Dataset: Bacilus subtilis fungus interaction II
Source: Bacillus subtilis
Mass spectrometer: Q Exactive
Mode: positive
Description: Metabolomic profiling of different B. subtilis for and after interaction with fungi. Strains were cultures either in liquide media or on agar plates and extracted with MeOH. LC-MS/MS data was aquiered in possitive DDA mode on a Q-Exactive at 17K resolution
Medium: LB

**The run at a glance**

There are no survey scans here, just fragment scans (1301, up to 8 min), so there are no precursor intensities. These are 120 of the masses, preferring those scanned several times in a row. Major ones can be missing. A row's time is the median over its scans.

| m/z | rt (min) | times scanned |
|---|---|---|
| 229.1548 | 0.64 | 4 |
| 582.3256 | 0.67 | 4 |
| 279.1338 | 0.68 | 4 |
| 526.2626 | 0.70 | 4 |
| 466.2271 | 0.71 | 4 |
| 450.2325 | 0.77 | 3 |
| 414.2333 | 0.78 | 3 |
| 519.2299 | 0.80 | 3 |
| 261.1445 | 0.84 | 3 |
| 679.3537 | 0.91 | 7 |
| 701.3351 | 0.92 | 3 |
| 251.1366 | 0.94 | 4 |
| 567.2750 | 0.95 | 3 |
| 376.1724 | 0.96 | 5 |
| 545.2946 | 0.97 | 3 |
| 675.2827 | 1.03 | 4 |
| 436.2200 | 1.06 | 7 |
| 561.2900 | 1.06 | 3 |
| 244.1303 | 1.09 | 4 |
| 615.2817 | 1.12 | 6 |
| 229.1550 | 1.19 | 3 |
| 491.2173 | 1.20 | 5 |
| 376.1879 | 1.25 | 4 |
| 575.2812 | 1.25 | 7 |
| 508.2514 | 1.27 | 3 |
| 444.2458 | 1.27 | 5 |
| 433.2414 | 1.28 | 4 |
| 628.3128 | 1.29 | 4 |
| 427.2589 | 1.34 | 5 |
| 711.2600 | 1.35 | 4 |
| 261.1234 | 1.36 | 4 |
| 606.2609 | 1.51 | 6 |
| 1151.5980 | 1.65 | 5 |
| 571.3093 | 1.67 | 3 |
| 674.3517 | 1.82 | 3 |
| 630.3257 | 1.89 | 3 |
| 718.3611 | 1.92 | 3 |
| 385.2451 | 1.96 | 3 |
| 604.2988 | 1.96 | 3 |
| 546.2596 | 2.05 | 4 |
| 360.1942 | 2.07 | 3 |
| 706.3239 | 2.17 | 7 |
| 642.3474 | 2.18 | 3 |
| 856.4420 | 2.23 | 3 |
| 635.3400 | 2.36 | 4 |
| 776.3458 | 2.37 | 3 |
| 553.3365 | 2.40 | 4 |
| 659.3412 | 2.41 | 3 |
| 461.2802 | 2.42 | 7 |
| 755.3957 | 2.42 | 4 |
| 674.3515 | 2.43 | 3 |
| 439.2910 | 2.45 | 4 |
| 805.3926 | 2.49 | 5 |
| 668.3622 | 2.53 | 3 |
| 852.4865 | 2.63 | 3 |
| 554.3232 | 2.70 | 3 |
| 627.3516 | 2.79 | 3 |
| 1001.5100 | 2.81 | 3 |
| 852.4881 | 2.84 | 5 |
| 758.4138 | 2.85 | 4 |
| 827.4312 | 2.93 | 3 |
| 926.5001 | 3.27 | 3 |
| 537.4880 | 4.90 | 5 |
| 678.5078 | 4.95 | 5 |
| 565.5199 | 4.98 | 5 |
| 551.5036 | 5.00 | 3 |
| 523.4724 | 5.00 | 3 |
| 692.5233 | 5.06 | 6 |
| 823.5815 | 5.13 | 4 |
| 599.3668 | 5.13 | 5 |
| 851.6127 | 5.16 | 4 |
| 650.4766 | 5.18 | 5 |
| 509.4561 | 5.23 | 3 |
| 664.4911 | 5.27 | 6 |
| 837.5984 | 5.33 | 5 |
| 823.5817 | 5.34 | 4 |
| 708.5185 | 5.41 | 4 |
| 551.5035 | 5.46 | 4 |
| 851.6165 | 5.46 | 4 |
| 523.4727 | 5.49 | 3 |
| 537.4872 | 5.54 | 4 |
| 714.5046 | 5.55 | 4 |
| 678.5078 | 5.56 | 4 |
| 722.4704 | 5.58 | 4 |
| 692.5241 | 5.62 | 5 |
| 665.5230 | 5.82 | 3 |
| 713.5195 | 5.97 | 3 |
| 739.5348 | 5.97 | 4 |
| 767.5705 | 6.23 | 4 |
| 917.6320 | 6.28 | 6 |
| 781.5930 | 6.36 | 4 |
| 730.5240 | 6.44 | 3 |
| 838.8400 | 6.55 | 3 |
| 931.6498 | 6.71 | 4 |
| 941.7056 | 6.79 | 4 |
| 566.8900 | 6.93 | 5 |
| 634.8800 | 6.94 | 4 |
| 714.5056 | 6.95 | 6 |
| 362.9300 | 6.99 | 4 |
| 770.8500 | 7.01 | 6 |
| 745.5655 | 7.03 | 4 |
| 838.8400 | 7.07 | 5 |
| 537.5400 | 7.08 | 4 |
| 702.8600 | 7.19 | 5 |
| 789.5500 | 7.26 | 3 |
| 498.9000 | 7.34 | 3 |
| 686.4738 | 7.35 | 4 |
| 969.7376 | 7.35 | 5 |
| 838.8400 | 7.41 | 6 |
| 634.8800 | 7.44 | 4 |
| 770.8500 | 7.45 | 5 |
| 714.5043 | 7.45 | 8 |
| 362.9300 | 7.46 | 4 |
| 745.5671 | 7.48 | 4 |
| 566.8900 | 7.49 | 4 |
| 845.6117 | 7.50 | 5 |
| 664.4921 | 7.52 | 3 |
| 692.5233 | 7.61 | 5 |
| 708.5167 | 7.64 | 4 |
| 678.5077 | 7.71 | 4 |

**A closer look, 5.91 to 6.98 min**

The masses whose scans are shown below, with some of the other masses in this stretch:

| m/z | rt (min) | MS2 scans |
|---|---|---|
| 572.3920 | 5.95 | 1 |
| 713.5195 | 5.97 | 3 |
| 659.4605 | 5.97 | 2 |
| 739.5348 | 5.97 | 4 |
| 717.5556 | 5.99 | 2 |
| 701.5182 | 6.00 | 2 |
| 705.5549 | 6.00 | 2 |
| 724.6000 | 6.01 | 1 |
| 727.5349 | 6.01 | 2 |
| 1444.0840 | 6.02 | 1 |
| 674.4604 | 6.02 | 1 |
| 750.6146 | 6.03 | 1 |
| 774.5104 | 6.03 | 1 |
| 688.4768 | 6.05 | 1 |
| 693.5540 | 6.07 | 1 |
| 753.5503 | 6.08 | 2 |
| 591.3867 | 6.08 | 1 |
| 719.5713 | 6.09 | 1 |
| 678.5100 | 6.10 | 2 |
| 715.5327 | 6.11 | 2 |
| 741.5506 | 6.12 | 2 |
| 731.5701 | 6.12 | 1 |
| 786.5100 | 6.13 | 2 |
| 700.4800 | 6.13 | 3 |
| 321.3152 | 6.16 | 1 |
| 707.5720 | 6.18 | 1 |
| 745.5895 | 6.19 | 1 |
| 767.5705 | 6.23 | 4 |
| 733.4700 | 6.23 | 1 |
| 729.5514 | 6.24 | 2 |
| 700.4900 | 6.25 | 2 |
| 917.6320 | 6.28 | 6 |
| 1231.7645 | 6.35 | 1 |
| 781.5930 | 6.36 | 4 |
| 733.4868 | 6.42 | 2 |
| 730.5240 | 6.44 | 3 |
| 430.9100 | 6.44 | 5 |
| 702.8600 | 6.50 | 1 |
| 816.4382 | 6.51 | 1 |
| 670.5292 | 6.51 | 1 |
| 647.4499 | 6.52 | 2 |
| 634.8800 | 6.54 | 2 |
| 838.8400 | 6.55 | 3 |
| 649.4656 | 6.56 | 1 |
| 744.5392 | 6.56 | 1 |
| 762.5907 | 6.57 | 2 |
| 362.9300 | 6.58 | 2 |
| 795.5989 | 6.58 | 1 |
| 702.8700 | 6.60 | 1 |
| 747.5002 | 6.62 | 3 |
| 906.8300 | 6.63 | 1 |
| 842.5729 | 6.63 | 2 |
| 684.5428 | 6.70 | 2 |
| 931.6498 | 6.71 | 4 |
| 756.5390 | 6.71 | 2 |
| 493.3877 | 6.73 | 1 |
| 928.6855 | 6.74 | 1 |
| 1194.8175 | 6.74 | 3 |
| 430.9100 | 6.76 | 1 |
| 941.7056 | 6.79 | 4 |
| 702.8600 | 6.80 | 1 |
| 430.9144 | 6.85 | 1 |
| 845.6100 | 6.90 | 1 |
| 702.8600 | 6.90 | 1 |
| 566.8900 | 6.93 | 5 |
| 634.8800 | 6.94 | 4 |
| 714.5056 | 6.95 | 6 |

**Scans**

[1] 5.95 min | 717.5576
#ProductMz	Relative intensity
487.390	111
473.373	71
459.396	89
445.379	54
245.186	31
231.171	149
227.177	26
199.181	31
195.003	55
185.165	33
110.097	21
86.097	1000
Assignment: By mass alone: 86.097 C5H12N+. Possible markers: 86.097 (leucine or isoleucine immonium). Candidate ion formulas, none certain: C39H78N2O7P+, score 0.09. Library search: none.

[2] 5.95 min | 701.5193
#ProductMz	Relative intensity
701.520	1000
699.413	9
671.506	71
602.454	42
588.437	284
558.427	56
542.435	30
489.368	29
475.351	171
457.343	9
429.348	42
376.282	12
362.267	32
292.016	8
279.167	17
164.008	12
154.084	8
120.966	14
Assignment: Best ion formula, uncertain: C38H70N4NaO6+. This scan alone may not settle the call. Estimated probability 0.76.

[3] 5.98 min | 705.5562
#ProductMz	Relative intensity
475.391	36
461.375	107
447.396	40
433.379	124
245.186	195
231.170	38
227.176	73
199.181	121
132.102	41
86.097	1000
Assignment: By mass alone: 86.097 C5H12N+. Possible markers: 86.097 (leucine or isoleucine immonium). Candidate ion formulas, none certain: C38H78N2O7P+, score 0.28; C45H73N2O4+, score 0.16. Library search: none.

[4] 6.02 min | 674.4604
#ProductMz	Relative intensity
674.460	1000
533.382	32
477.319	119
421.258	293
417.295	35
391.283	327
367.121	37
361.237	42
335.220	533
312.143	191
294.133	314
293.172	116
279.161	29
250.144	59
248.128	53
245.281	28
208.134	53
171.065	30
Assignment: Best ion formula, uncertain: C37H65NNaO8+. This ion alone may not settle the call. Estimated probability 0.56.

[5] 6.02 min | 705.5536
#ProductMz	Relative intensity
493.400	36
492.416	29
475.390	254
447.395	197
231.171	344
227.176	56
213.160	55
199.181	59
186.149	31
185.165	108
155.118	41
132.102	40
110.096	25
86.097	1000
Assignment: By mass alone: 86.097 C5H12N+. Possible markers: 86.097 (leucine or isoleucine immonium). Candidate ion formulas, none certain: C38H78N2O7P+, score 0.37; C40H73N4O6+, score 0.11. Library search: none.

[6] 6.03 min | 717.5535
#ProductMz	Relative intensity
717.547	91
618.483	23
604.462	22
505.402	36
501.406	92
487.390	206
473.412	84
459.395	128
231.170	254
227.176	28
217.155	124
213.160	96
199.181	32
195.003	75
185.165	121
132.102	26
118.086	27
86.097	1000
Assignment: By mass alone: 86.097 C5H12N+. Possible markers: 86.097 (leucine or isoleucine immonium). Candidate ion formulas, none certain: C39H78N2O7P+, score 0.38. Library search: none.

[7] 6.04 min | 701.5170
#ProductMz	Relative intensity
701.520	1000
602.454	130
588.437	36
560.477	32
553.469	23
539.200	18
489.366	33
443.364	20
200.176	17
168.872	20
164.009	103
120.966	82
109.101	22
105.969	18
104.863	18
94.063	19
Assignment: Best ion formula, uncertain: C38H70N4NaO6+. This scan alone may not settle the call. Estimated probability 0.75.

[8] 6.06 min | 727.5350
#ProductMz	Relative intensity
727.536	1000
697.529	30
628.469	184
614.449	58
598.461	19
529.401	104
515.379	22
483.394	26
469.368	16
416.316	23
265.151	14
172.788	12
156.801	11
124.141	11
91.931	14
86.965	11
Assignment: Best ion formula, uncertain: C40H72N4NaO6+. Estimated probability 0.64.

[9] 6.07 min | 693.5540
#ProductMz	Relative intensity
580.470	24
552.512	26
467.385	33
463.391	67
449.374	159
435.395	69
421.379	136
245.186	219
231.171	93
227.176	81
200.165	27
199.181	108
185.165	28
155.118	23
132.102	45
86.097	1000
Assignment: Likely formula C39H72N4O6 ([M+H]+, ion C39H73N4O6+). Estimated probability 0.93. Class: Peptidomimetics.

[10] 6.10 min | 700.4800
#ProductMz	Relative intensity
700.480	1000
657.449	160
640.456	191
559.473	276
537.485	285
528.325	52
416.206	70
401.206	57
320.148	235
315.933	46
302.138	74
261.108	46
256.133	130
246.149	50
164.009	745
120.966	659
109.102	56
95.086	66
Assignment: Losses from the precursor: C2H4O2 to 640.456. By mass alone: 109.102 C8H13+, 95.086 C7H11+. Formula: undetermined. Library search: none.

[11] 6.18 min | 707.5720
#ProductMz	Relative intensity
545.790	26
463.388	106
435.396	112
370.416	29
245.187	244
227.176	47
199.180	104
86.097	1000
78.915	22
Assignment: By mass alone: 86.097 C5H12N+. Possible markers: 86.097 (leucine or isoleucine immonium). Candidate ion formulas, none certain: C45H75N2O4+, score 0.47; C38H80N2O7P+, score 0.19. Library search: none.

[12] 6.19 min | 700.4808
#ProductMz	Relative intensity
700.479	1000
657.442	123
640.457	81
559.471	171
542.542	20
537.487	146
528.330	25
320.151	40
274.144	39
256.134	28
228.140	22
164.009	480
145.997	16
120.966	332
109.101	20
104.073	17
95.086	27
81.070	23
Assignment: Losses from the precursor: C2H4O2 to 640.457. By mass alone: 95.086 C7H11+. Formula: undetermined. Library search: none.

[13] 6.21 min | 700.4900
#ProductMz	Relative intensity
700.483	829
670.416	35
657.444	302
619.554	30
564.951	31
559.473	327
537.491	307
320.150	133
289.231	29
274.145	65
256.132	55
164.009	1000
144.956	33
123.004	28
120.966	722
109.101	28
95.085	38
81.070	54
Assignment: Fragments are those of a phosphatidylethanolamine. Mass fits PE 33:3, C38H70NO8P, as [M+H]+.

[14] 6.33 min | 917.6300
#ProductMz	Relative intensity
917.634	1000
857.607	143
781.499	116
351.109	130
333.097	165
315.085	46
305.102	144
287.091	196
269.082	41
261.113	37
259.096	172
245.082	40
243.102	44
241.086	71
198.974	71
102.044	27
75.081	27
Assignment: Losses from the precursor: C2H4O2 to 857.607. By mass alone: 75.081 C4H11O+. Formula: undetermined. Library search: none.

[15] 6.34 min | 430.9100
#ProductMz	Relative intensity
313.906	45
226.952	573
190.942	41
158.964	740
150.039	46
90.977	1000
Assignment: Reads as salt cluster ion. Estimated probability 0.80.

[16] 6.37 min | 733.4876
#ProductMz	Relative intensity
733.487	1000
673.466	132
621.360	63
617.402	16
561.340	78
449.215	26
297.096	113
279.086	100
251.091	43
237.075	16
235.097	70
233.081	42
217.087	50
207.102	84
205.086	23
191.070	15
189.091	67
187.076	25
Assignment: Losses from the precursor: C2H4O2 to 673.466. Candidate ion formulas, none certain: C40H70NaO10+, score 0.27. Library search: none.

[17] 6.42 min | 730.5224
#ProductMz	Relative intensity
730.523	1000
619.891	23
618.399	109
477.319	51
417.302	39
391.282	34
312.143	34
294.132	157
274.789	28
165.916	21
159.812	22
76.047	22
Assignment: Candidate ion formulas, none certain: C41H73NNaO8+, score 0.21. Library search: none.

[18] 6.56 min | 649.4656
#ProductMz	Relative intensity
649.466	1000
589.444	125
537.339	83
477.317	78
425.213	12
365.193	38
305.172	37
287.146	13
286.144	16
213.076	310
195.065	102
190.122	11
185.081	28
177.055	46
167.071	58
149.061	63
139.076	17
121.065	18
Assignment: Likely formula C36H66O8 ([M+Na]+, ion C36H66NaO8+). Estimated probability 0.93. Class: Carboxylic acids and derivatives.

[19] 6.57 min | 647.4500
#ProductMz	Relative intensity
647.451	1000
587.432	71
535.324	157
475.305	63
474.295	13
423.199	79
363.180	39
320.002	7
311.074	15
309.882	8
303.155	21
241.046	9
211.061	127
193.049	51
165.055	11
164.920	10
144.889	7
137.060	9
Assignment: Likely formula C36H64O8 ([M+Na]+, ion C36H64NaO8+). Estimated probability 0.85. Class: Carboxylic acids and derivatives.

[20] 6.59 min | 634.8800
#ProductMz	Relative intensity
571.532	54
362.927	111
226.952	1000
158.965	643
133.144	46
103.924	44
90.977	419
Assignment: Reads as salt cluster ion. Estimated probability 0.80.

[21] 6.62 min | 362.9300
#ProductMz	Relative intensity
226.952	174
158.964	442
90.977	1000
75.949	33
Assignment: Reads as salt cluster ion. Estimated probability 0.97.

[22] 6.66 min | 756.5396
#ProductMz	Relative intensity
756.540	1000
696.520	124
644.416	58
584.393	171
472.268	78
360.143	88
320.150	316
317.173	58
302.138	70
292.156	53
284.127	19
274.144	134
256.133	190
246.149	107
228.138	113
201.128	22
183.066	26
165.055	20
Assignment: Losses from the precursor: C2H4O2 to 696.520. Candidate ion formulas, none certain: C38H79NO11P+, score 0.20. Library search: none.

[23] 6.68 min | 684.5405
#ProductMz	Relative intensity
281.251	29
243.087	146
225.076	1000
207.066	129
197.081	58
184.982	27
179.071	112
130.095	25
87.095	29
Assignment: Likely formula C39H70O8 ([M+NH4]+, ion C39H74NO8+). Estimated probability 0.78.

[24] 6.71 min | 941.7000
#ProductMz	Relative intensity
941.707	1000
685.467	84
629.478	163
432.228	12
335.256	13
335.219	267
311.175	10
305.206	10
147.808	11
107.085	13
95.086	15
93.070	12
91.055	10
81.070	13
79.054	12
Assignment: Best ion formula, uncertain: C55H98NaO10+.

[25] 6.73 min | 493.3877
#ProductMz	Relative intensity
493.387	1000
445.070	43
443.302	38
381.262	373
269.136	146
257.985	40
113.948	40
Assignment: Best ion formula, uncertain: C28H54NaO5+. Estimated probability 0.52.
Ranked candidates for C28H54O5 [M+Na]+: hexadecyl 2-(2-octan-4-yloxy-2-oxoethoxy)acetate, CCCCCCCCCCCCCCCCOC(=O)COCC(=O)OC(CCC)CCCC (0.13); not listed (0.87)

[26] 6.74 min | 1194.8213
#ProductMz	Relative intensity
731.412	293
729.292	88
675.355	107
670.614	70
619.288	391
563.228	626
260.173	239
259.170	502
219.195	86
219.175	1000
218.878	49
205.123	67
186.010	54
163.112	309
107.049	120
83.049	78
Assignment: Likely Antioxidant 1010, CC(C)(C)c1cc(CCC(=O)OCC(COC(=O)CCc2cc(C(C)(C)C)c(O)c(C(C)(C)C)c2)(COC(=O)CCc2cc(C(C)(C)C)c(O)c(C(C)(C)C)c2)COC(=O)CCc2cc(C(C)(C)C)c(O)c(C(C)(C)C)c2)cc(C(C)(C)C)c1O (C73H108O12, [M+NH4]+). This ion alone may not settle the call. Estimated probability 0.89.

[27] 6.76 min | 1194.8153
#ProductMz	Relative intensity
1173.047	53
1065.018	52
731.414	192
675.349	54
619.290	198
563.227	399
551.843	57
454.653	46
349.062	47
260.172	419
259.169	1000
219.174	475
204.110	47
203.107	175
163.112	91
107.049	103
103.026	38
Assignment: Likely Antioxidant 1010, CC(C)(C)c1cc(CCC(=O)OCC(COC(=O)CCc2cc(C(C)(C)C)c(O)c(C(C)(C)C)c2)(COC(=O)CCc2cc(C(C)(C)C)c(O)c(C(C)(C)C)c2)COC(=O)CCc2cc(C(C)(C)C)c(O)c(C(C)(C)C)c2)cc(C(C)(C)C)c1O (C73H108O12, [M+NH4]+). This ion alone may not settle the call. Estimated probability 0.86.

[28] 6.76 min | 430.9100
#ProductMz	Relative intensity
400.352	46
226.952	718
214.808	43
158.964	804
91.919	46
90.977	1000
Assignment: Reads as salt cluster ion. Estimated probability 0.80.

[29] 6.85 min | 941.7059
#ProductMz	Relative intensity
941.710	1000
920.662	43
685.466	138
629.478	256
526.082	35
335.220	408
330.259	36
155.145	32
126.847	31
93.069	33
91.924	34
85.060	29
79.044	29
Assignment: Likely formula C55H98O10 ([M+Na]+, ion C55H98NaO10+). Estimated probability 0.78. Class: Glycerolipids. This scan alone may not settle the call.

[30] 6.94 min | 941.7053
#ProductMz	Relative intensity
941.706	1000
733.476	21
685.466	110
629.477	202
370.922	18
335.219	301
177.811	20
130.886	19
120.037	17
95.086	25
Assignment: Likely formula C55H98O10 ([M+Na]+, ion C55H98NaO10+). Estimated probability 0.83. Class: Glycerolipids.

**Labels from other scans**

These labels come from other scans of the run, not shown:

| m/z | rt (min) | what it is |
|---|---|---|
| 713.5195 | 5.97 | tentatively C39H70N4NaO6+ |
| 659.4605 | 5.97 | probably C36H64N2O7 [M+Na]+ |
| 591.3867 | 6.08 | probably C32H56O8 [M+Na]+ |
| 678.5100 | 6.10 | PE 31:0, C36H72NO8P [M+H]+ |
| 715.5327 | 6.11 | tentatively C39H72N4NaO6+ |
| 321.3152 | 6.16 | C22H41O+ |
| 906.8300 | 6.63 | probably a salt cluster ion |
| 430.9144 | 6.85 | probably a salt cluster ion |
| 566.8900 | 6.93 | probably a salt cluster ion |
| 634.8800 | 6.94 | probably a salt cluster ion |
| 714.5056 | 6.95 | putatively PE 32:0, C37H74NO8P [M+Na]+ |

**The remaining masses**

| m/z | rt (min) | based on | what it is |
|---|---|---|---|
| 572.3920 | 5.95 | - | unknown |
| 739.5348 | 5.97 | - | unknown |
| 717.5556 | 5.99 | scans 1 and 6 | unknown |
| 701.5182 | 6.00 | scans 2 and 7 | tentatively C38H70N4NaO6+ |
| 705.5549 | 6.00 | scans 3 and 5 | unknown |
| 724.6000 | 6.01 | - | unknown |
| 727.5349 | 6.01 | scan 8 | tentatively C40H72N4NaO6+ |
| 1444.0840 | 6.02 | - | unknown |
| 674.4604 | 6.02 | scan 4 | tentatively C37H65NNaO8+ |
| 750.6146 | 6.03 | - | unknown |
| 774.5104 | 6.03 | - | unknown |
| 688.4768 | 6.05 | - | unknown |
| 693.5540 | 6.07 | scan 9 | probably C39H72N4O6 [M+H]+ |
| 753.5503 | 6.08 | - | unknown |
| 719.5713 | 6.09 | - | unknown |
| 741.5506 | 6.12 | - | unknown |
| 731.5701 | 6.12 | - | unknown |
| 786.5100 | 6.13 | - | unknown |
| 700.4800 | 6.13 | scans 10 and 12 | unknown |
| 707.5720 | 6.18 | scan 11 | unknown |
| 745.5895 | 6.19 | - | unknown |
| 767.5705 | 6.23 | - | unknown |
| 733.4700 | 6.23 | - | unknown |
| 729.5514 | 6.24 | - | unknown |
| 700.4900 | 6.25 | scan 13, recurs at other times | PE 33:3, C38H70NO8P [M+H]+ (perhaps background, or a peak's tail) |
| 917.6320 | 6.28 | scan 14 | unknown |
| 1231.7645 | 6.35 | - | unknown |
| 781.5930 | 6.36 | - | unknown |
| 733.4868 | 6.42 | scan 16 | unknown |
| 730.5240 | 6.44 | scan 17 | unknown |
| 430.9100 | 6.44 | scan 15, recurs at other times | probably a salt cluster ion (perhaps background, or a peak's tail) |
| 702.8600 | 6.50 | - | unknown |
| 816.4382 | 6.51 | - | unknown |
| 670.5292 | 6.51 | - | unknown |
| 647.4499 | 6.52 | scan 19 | probably C36H64O8 [M+Na]+ |
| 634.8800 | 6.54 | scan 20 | probably a salt cluster ion |
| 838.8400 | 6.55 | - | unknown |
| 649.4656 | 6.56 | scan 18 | probably C36H66O8 [M+Na]+ |
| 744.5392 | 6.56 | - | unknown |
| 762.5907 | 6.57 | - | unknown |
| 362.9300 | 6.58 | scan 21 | probably a salt cluster ion |
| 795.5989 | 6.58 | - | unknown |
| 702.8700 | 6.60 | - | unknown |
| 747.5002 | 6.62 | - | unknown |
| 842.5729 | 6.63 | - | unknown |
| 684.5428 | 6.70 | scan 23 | probably C39H70O8 [M+NH4]+ |
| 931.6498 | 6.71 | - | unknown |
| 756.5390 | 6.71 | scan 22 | unknown |
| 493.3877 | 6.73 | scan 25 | tentatively C28H54NaO5+ |
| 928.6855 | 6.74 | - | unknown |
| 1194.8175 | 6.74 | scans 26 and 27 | likely Antioxidant 1010, C73H108O12 [M+NH4]+, usually a lab contaminant |
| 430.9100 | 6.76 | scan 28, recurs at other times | probably a salt cluster ion (perhaps background, or a peak's tail) |
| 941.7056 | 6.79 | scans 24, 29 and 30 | probably C55H98O10 [M+Na]+ |
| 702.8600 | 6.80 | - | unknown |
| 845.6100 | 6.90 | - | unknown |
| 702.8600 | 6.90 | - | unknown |